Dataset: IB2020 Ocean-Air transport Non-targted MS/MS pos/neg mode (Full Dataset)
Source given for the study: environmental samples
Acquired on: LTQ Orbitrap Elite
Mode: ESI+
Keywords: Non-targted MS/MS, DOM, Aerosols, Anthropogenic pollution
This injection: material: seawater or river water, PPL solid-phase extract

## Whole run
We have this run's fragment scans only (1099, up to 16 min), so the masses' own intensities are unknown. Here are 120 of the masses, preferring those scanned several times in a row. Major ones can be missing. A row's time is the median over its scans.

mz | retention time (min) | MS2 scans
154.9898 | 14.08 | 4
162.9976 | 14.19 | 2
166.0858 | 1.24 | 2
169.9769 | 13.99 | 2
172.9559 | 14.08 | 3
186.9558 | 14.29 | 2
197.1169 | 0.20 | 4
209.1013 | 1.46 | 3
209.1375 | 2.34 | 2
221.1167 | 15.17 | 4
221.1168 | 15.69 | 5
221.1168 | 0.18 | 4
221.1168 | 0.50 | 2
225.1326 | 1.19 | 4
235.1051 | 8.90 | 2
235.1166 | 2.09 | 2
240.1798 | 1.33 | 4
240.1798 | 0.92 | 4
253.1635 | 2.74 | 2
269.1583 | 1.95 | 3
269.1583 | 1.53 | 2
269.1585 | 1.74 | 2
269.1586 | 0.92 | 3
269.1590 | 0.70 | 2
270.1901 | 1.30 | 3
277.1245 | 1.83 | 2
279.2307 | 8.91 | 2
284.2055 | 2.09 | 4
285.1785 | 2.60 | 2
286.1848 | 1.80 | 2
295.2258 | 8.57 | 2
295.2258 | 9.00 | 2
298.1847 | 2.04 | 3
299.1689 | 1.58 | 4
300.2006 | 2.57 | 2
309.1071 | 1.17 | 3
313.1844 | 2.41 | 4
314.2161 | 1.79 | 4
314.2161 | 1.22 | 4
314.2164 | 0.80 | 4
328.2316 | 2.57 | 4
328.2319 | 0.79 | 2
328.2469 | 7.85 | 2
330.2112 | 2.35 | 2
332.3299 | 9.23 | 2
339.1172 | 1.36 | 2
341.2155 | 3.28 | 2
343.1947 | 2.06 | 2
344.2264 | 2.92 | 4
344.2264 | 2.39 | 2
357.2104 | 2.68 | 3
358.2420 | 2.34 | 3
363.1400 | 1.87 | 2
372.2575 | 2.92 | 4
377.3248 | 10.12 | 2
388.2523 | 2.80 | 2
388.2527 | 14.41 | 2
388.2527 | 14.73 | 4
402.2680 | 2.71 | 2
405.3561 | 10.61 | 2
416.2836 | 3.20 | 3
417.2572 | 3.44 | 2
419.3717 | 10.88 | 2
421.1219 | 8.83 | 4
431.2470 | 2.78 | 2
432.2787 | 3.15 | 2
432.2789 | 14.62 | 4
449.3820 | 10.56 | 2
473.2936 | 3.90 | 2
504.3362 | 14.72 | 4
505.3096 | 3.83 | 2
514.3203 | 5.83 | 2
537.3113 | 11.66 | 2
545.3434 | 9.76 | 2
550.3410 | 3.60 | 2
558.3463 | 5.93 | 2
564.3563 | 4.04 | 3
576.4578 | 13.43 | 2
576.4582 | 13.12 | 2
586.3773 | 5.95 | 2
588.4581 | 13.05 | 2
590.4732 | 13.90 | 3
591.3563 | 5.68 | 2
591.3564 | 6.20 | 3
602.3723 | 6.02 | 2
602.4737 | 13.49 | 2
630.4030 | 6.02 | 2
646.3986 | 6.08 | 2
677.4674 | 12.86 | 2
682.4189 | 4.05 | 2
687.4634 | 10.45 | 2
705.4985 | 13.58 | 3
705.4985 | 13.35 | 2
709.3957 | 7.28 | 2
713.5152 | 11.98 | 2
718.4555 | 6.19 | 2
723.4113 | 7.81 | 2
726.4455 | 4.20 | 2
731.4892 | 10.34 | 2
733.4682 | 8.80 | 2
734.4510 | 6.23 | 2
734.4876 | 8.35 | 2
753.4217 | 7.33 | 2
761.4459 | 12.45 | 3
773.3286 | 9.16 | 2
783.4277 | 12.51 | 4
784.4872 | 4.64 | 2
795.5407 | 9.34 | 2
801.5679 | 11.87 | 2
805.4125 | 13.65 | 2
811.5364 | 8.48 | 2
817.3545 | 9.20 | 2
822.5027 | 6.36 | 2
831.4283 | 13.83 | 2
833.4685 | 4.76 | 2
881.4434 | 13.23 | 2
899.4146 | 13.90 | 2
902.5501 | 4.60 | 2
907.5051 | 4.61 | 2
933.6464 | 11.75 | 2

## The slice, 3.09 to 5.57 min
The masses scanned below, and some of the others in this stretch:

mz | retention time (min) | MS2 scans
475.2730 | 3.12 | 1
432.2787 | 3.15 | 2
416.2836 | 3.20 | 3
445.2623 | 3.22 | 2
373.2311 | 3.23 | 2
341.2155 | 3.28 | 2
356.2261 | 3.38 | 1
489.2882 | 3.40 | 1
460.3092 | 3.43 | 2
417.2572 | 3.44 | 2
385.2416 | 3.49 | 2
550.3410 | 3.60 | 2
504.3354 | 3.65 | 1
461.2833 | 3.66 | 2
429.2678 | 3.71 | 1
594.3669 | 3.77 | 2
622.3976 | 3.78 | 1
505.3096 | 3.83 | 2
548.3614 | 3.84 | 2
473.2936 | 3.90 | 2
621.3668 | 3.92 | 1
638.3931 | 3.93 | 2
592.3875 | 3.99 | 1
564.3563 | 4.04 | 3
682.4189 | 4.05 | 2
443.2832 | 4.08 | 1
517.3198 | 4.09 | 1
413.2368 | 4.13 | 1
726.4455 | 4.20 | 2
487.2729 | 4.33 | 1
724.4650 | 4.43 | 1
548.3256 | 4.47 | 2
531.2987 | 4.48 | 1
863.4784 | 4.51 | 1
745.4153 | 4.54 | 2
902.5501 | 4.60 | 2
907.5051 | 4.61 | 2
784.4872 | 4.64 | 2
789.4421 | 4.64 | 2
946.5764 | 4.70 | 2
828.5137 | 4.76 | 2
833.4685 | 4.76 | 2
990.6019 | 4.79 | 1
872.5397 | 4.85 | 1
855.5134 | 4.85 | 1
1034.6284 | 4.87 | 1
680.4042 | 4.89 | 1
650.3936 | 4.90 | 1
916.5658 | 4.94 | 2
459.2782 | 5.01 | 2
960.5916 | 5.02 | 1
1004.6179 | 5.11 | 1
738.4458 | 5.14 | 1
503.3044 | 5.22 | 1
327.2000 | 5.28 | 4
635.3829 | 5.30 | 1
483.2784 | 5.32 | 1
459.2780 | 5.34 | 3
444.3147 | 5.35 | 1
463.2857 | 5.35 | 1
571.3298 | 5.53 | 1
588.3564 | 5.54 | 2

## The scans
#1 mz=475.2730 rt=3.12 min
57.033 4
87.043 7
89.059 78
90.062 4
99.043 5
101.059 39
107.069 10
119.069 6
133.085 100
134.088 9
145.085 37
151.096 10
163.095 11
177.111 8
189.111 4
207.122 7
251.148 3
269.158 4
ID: Assigned product ions: 145.085 C7H13O3+, 133.085 C6H13O3+, 101.059 C5H9O2+, 89.059 C4H9O2+. Ion C20H43O12+, likely [M+H]+ of C20H42O12; structure open.
Structure candidates for C20H42O12 [M+H]+, most likely first:
OCCOCCOCCOCC(O)COCCOCC(O)COCCOCCOCCO (in silico), p=12%
none of these, p=88%

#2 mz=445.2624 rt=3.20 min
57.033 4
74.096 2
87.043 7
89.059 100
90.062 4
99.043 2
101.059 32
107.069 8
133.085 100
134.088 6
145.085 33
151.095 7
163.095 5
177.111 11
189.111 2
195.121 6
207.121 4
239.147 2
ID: Fragments: 207.121 C9H19O5+, 163.095 C7H15O4+, 133.085 C6H13O3+, 107.069 C4H11O3+, 89.059 C4H9O2+, 87.043 C4H7O2+. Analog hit: undecaethylene glycol | OCCOCCOCCOCCOCCOCCOCCOCCOCCOCCOCCO | [M+H]+ | delta -58.0419 | -C3H6O. Likely C19H40O11, observed as [M+H]+. The scaffold is a hypothesis.

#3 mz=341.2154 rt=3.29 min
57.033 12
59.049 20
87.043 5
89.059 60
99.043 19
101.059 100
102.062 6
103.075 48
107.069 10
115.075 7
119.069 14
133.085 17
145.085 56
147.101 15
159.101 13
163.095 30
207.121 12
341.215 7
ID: Fragment formulas: 145.085 C7H13O3+, 101.059 C5H9O2+, 89.059 C4H9O2+. Ion C15H33O8+, likely [M+H]+ of C15H32O8; structure open.

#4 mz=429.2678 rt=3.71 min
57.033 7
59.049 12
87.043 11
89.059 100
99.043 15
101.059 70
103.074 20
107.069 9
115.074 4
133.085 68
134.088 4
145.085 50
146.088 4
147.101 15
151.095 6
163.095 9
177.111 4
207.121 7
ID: Assigned ions: 145.085 C7H13O3+, 133.085 C6H13O3+, 101.059 C5H9O2+, 89.059 C4H9O2+. Ion C19H41O10+, likely [M+H]+ of C19H40O10; structure open.
Structure candidates for C19H40O10 [M+H]+, most likely first:
nonaethylene glycol monomethyl ether, COCCOCCOCCOCCOCCOCCOCCOCCOCCO, p=11%
none of these, p=89%

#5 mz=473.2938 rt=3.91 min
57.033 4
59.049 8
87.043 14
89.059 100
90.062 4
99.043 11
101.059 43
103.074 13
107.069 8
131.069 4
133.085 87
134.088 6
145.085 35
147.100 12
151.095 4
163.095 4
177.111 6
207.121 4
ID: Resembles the [M+H]+ spectrum of undecaethylene glycol (OCCOCCOCCOCCOCCOCCOCCOCCOCCOCCOCCO, m/z 503.3062); the precursor differs by -CH2O. That gives C21H44O11 ([M+H]+). Treat the relationship as a lead only.

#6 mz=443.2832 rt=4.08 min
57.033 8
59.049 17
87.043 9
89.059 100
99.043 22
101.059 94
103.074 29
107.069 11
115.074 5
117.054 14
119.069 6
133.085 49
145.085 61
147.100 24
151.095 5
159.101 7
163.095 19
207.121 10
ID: Peaks explained: 145.085 C7H13O3+, 101.059 C5H9O2+, 89.059 C4H9O2+. Ion C20H43O10+, likely [M+H]+ of C20H42O10; structure open.
Structure candidates for C20H42O10 [M+H]+, most likely first:
COCCOCCOCCOCCOCCOCCOCCOCCOCCOC, p=21%
COCCOCCOCCOCCOCCOCCOCCOCCOCCCO, p=5%
COCCOCCOCCOCCCOCCOCCOCCOCCOCCO (in silico), p=4%
none of these, p=70%

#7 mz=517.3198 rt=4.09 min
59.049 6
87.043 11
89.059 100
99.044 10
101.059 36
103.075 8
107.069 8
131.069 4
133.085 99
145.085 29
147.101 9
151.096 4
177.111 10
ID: Assigned ions: 133.085 C6H13O3+, 101.059 C5H9O2+, 89.059 C4H9O2+. The ion is C23H49O12+. Likely class: Organooxygen compounds.

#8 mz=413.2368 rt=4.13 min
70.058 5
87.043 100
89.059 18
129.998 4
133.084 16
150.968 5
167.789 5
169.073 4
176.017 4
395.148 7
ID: Assigned ions: 133.084 C6H13O3+, 89.059 C4H9O2+, 87.043 C4H7O2+. Ion C18H37O10+, likely [M+H]+ of C18H36O10; structure open.
Structure candidates for C18H36O10 [M+H]+, most likely first:
CC(=O)OCCOCCOCCOCCOCCOCCOCCOCCO (in silico), p=15%
OCCOCCOCCOC=COCCOCCOCCOCCOCCO, p=8%
COC(=O)CCOCCOCCOCCOCCOCCOCCOCCO, p=7%
none of these, p=70%

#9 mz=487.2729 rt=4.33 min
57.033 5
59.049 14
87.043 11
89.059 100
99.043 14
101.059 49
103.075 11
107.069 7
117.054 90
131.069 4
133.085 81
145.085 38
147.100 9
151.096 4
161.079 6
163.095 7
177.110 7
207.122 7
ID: Fragments: 117.054 C5H9O3+, 89.059 C4H9O2+. The ion is C21H43O12+. Likely class: Carboxylic acids and derivatives.

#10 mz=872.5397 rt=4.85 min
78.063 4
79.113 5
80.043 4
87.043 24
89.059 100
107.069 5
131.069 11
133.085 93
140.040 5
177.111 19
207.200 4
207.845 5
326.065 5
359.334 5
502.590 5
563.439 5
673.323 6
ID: Likely OCCOCCOCCOCCOCCOCCOCCOCCOCCOCCOCCOCCOCCOCCOCCOCCOCCOCCOCCO (C38H78O20, [M+NH4]+). Likely class: Organooxygen compounds.
Structure candidates for C38H78O20 [M+NH4]+, most likely first:
OCCOCCOCCOCCOCCOCCOCCOCCOCCOCCOCCOCCOCCOCCOCCOCCOCCOCCOCCO, p=72%
none of these, p=28%

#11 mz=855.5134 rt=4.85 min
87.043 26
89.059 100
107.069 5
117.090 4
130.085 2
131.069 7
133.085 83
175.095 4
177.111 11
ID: Elutes with scan 10, and the two masses fit one molecule, C38H78O20, as [M+NH4]+ there and [M+H]+ here. So this ion is probably C38H79O20+.
Structure candidates for C38H78O20 [M+H]+, most likely first:
OCCOCCOCCOCCOCCOCCOCCOCCOCCOCCOCCOCCOCCOCCOCCOCCOCCOCCOCCO, p=39%
none of these, p=61%

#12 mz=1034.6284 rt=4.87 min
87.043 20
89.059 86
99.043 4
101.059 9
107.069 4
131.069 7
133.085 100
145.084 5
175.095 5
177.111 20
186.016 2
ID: Fragment formulas: 133.085 C6H13O3+, 101.059 C5H9O2+, 89.059 C4H9O2+, 87.043 C4H7O2+. Ion C45H96NO24+, likely [M+NH4]+ of C45H92O24; structure open.
Structure candidates for C45H92O24 [M+NH4]+, most likely first:
OCCOCCOCCOCCOCCOCCOCCOCC(COCCOCCOCCOCCOCCOCCOCCO)OCCOCCOCCOCCOCCOCCOCCO, p=50%
none of these, p=50%

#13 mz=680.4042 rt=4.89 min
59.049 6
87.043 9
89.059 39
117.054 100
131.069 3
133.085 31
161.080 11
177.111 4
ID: Assigned product ions: 161.080 C7H13O4+, 133.085 C6H13O3+, 117.054 C5H9O3+, 89.059 C4H9O2+. Tentatively COC(=O)COCCOCCOCCOCCOCCOCCOCCOCCOCCOCCOCCOCCOCCO (C29H58O16, [M+NH4]+). Likely class: Carboxylic acids and derivatives.
Structure candidates for C29H58O16 [M+NH4]+, most likely first:
COC(=O)COCCOCCOCCOCCOCCOCCOCCOCCOCCOCCOCCOCCOCCO, p=69%
O=C(O)CCOCCOCCOCCOCCOCCOCCOCCOCCOCCOCCOCCOCCOCCO, p=3%
none of these, p=28%

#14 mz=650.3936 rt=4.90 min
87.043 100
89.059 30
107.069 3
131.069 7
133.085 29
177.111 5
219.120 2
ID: Peaks explained: 133.085 C6H13O3+, 131.069 C6H11O3+, 89.059 C4H9O2+, 87.043 C4H7O2+. Likely CC(=O)OCCOCCOCCOCCOCCOCCOCCOCCOCCOCCOCCOCCOCCO (C28H56O15, [M+NH4]+). Likely class: Carboxylic acids and derivatives.
Structure candidates for C28H56O15 [M+NH4]+, most likely first:
CC(=O)OCCOCCOCCOCCOCCOCCOCCOCCOCCOCCOCCOCCOCCO, p=75%
none of these, p=25%

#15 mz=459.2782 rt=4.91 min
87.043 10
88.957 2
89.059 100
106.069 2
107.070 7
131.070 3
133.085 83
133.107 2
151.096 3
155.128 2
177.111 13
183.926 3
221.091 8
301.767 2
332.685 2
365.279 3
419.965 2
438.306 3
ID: Peaks explained: 133.085 C6H13O3+, 89.059 C4H9O2+, 87.043 C4H7O2+. Likely decaethylene glycol, OCCOCCOCCOCCOCCOCCOCCOCCOCCOCCO (C20H42O11, [M+H]+). Likely class: Organooxygen compounds.
Structure candidates for C20H42O11 [M+H]+, most likely first:
decaethylene glycol, OCCOCCOCCOCCOCCOCCOCCOCCOCCOCCO, p=70%
none of these, p=30%

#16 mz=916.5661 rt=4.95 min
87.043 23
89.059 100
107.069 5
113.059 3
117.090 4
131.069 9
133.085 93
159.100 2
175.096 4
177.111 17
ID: Fragment formulas: 133.085 C6H13O3+, 89.059 C4H9O2+, 87.043 C4H7O2+. Likely OCCOCCOCCOCCOCCOCCOCCOCCOCCOCCOCCOCCOCCOCCOCCOCCOCCOCCOCCOCCO (C40H82O21, [M+NH4]+). Likely class: Organooxygen compounds.
Structure candidates for C40H82O21 [M+NH4]+, most likely first:
OCCOCCOCCOCCOCCOCCOCCOCCOCCOCCOCCOCCOCCOCCOCCOCCOCCOCCOCCOCCO, p=77%
none of these, p=23%

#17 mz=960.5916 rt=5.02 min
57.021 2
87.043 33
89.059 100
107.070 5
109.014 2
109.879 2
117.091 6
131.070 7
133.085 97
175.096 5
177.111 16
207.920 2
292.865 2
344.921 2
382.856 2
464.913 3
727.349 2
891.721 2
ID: Fragments: 133.085 C6H13O3+, 89.059 C4H9O2+. Likely OCCOCCOCCOCCOCCOCCOCCOCCOCCOCCOCCOCCOCCOCCOCCOCCOCCOCCOCCOCCOCCO (C42H86O22, [M+NH4]+). Likely class: Organooxygen compounds.
Structure candidates for C42H86O22 [M+NH4]+, most likely first:
OCCOCCOCCOCCOCCOCCOCCOCCOCCOCCOCCOCCOCCOCCOCCOCCOCCOCCOCCOCCOCCO, p=77%
none of these, p=23%

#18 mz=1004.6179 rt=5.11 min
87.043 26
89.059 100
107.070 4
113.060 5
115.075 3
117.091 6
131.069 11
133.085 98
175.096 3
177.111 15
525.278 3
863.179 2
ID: Fragments: 133.085 C6H13O3+, 89.059 C4H9O2+, 87.043 C4H7O2+. Likely OCCOCCOCCOCCOCCOCCOCCOCCOCCOCCOCCOCCOCCOCCOCCOCCOCCOCCOCCOCCOCCOCCO (C44H90O23, [M+NH4]+). Likely class: Organooxygen compounds.
Structure candidates for C44H90O23 [M+NH4]+, most likely first:
OCCOCCOCCOCCOCCOCCOCCOCCOCCOCCOCCOCCOCCOCCOCCOCCOCCOCCOCCOCCOCCOCCO, p=74%
none of these, p=26%

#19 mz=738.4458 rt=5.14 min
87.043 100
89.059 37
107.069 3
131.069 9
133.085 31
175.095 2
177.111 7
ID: Fragments: 133.085 C6H13O3+, 131.069 C6H11O3+, 89.059 C4H9O2+, 87.043 C4H7O2+. Ion C32H68NO17+, likely [M+NH4]+ of C32H64O17; structure open. Likely class: Organooxygen compounds.
Structure candidates for C32H64O17 [M+NH4]+, most likely first:
CC(=O)OCCOCCOCCOCCOCCOCCOCCOCCOCCOCCOCCOCCOCCOCCOCCO, p=44%
none of these, p=56%

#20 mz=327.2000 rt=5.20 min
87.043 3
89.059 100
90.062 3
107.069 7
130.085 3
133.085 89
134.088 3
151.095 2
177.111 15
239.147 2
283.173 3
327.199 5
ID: Assigned ions: 133.085 C6H13O3+, 107.069 C4H11O3+, 89.059 C4H9O2+. [M+H]+ of C14H30O8; probably heptaethylene glycol, OCCOCCOCCOCCOCCOCCOCCO or a near isomer.
Structure candidates for C14H30O8 [M+H]+, most likely first:
heptaethylene glycol, OCCOCCOCCOCCOCCOCCOCCO, p=43%
none of these, p=57%

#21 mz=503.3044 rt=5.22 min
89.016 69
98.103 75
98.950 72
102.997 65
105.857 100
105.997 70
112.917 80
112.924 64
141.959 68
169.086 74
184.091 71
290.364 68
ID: The ion is C22H47O12+. A better scan would help confirm this.

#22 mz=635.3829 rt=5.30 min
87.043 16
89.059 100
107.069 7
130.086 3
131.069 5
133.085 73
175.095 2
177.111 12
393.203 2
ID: Assigned ions: 133.085 C6H13O3+, 131.069 C6H11O3+, 107.069 C4H11O3+, 89.059 C4H9O2+, 87.043 C4H7O2+. [M+H]+ of C28H58O15; probably HO-PEG14-OH, OCCOCCOCCOCCOCCOCCOCCOCCOCCOCCOCCOCCOCCOCCO or a near isomer.
Structure candidates for C28H58O15 [M+H]+, most likely first:
HO-PEG14-OH, OCCOCCOCCOCCOCCOCCOCCOCCOCCOCCOCCOCCOCCOCCO, p=42%
none of these, p=58%

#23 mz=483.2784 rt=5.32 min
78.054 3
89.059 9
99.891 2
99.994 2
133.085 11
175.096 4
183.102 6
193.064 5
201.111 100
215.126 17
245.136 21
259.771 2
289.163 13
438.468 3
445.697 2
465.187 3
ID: Assigned ions: 245.136 C12H21O5+, 201.111 C10H17O4+. Ion C22H43O11+, likely [M+H]+ of C22H42O11; structure open.

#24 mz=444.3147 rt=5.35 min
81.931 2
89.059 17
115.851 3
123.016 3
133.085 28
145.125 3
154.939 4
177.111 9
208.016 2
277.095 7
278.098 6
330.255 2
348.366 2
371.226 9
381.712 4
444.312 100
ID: Low-mass fragments fit 133.085 C6H13O3+, 89.059 C4H9O2+. Often a marker: 133.085 (polyethylene glycol unit), 89.059 (polyethylene glycol unit); isomers are possible.

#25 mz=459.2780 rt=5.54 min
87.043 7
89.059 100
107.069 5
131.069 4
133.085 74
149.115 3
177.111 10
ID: Fragment formulas: 133.085 C6H13O3+, 89.059 C4H9O2+. Likely decaethylene glycol, OCCOCCOCCOCCOCCOCCOCCOCCOCCOCCO (C20H42O11, [M+H]+). Likely class: Organooxygen compounds.
Structure candidates for C20H42O11 [M+H]+, most likely first:
decaethylene glycol, OCCOCCOCCOCCOCCOCCOCCOCCOCCOCCO, p=71%
none of these, p=29%

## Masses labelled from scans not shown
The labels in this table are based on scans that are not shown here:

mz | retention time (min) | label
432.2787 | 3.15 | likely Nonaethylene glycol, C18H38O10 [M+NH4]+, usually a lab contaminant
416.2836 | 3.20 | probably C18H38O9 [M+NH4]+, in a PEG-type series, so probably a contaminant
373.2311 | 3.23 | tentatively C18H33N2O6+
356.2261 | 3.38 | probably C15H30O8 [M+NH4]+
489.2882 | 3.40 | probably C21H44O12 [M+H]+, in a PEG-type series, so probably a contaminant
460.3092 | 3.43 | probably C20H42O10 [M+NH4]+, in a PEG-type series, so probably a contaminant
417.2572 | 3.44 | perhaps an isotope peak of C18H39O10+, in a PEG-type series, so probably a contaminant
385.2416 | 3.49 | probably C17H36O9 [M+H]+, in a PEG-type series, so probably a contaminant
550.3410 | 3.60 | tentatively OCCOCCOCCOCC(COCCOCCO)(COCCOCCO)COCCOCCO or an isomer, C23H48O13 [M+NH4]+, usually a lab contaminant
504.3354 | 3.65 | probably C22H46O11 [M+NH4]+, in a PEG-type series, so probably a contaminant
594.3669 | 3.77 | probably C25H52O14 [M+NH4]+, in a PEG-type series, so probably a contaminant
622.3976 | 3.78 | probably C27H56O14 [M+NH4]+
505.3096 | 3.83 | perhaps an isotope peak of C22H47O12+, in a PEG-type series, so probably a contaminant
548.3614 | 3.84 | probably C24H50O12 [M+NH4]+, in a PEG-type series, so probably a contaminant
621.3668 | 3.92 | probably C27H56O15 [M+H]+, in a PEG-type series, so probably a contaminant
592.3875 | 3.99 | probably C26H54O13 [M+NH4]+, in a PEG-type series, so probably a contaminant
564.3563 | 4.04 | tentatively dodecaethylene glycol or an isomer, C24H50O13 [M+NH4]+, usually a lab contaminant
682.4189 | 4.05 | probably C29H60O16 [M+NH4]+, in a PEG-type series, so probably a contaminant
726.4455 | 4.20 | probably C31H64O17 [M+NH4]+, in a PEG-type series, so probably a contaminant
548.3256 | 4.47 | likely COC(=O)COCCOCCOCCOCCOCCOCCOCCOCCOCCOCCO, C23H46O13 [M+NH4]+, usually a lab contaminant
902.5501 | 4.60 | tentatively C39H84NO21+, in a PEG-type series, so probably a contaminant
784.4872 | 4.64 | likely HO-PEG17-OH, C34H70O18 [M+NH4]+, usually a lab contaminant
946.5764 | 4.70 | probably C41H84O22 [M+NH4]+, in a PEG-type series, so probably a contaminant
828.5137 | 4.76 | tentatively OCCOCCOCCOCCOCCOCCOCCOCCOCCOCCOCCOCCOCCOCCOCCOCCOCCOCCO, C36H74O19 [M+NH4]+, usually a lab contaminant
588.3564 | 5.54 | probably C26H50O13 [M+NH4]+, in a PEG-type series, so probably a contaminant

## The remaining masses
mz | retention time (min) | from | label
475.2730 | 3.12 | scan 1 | probably C20H42O12 [M+H]+, in a PEG-type series, so probably a contaminant
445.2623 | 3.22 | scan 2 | probably C19H40O11 [M+H]+, in a PEG-type series, so probably a contaminant
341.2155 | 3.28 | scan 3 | probably C15H32O8 [M+H]+, in a PEG-type series, so probably a contaminant
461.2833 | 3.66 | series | probably an ethoxylated polymer, in a series with steps of C2H4O
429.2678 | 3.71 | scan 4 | probably C19H40O10 [M+H]+, in a PEG-type series, so probably a contaminant
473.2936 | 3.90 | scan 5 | probably C21H44O11 [M+H]+, in a PEG-type series, so probably a contaminant
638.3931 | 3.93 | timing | probably [M+NH4]+ of the molecule that gives 621.3668 (C27H56O15), in a PEG-type series, so probably a contaminant
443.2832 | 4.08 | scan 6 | probably C20H42O10 [M+H]+
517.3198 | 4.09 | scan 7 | C23H49O12+, in a PEG-type series, so probably a contaminant
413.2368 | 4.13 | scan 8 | probably C18H36O10 [M+H]+
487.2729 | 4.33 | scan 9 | C21H43O12+
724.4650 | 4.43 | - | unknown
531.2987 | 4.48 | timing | probably [M+H]+ of the molecule that gives 548.3256 (likely COC(=O)COCCOCCOCCOCCOCCOCCOCCOCCOCCOCCO), usually a lab contaminant
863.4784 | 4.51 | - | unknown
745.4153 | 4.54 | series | probably an ethoxylated polymer, in a series with steps of C2H4O
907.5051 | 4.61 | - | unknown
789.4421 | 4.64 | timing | probably [M+Na]+ of the molecule that gives 784.4872 (likely HO-PEG17-OH), usually a lab contaminant
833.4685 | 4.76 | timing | probably [M+Na]+ of the molecule that gives 828.5137 (C36H74O19), usually a lab contaminant
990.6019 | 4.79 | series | probably an ethoxylated polymer, in a series with steps of C2H4O
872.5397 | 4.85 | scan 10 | likely OCCOCCOCCOCCOCCOCCOCCOCCOCCOCCOCCOCCOCCOCCOCCOCCOCCOCCOCCO, C38H78O20 [M+NH4]+, usually a lab contaminant
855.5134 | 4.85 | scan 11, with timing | probably [M+H]+ of the molecule that gives 872.5397 (C38H78O20), usually a lab contaminant
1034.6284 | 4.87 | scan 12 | probably C45H92O24 [M+NH4]+, in a PEG-type series, so probably a contaminant
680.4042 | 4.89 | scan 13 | tentatively COC(=O)COCCOCCOCCOCCOCCOCCOCCOCCOCCOCCOCCOCCOCCO, C29H58O16 [M+NH4]+, usually a lab contaminant
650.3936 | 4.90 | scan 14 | likely CC(=O)OCCOCCOCCOCCOCCOCCOCCOCCOCCOCCOCCOCCOCCO, C28H56O15 [M+NH4]+, usually a lab contaminant
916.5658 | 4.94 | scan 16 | likely OCCOCCOCCOCCOCCOCCOCCOCCOCCOCCOCCOCCOCCOCCOCCOCCOCCOCCOCCOCCO, C40H82O21 [M+NH4]+, usually a lab contaminant
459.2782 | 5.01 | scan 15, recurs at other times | likely decaethylene glycol, C20H42O11 [M+H]+, usually a lab contaminant (perhaps background, or a peak's tail)
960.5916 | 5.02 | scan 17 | likely OCCOCCOCCOCCOCCOCCOCCOCCOCCOCCOCCOCCOCCOCCOCCOCCOCCOCCOCCOCCOCCO, C42H86O22 [M+NH4]+, usually a lab contaminant
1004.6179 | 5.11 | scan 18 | likely OCCOCCOCCOCCOCCOCCOCCOCCOCCOCCOCCOCCOCCOCCOCCOCCOCCOCCOCCOCCOCCOCCO, C44H90O23 [M+NH4]+, usually a lab contaminant
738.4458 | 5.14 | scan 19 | probably C32H64O17 [M+NH4]+
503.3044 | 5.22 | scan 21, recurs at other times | probably C22H47O12+ (perhaps background, or a peak's tail)
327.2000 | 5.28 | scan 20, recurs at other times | likely heptaethylene glycol or an isomer, C14H30O8 [M+H]+, usually a lab contaminant (perhaps background, or a peak's tail)
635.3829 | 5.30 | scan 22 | likely HO-PEG14-OH or an isomer, C28H58O15 [M+H]+, usually a lab contaminant
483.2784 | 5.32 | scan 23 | probably C22H42O11 [M+H]+
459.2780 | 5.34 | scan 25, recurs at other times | likely decaethylene glycol, C20H42O11 [M+H]+, usually a lab contaminant (perhaps background, or a peak's tail)
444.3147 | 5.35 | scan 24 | unknown
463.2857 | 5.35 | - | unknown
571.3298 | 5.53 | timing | probably [M+H]+ of the molecule that gives 588.3564 (C26H50O13), in a PEG-type series, so probably a contaminant

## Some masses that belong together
- At 3.92 min, 2 masses probably come from one molecule, C27H56O15, in a PEG-type series, so probably a contaminant: 621.3668 [M+H]+ and 638.3931 [M+NH4]+.
- At 4.47 min, 2 masses probably come from one molecule, likely COC(=O)COCCOCCOCCOCCOCCOCCOCCOCCOCCOCCO (C23H46O13), usually a lab contaminant: 548.3256 [M+NH4]+ and 531.2987 [M+H]+.
- At 4.64 min, 2 masses probably come from one molecule, likely HO-PEG17-OH (C34H70O18), usually a lab contaminant: 784.4872 [M+NH4]+ and 789.4421 [M+Na]+.
- At 4.76 min, 2 masses probably come from one molecule, tentatively OCCOCCOCCOCCOCCOCCOCCOCCOCCOCCOCCOCCOCCOCCOCCOCCOCCOCCO (C36H74O19), usually a lab contaminant: 828.5137 [M+NH4]+ and 833.4685 [M+Na]+.
- At 4.85 min, 2 masses probably come from one molecule, likely OCCOCCOCCOCCOCCOCCOCCOCCOCCOCCOCCOCCOCCOCCOCCOCCOCCOCCOCCO (C38H78O20), usually a lab contaminant: 872.5397 [M+NH4]+ and 855.5134 [M+H]+.
- At 5.54 min, 2 masses probably come from one molecule, C26H50O13, in a PEG-type series, so probably a contaminant: 588.3564 [M+NH4]+ and 571.3298 [M+H]+.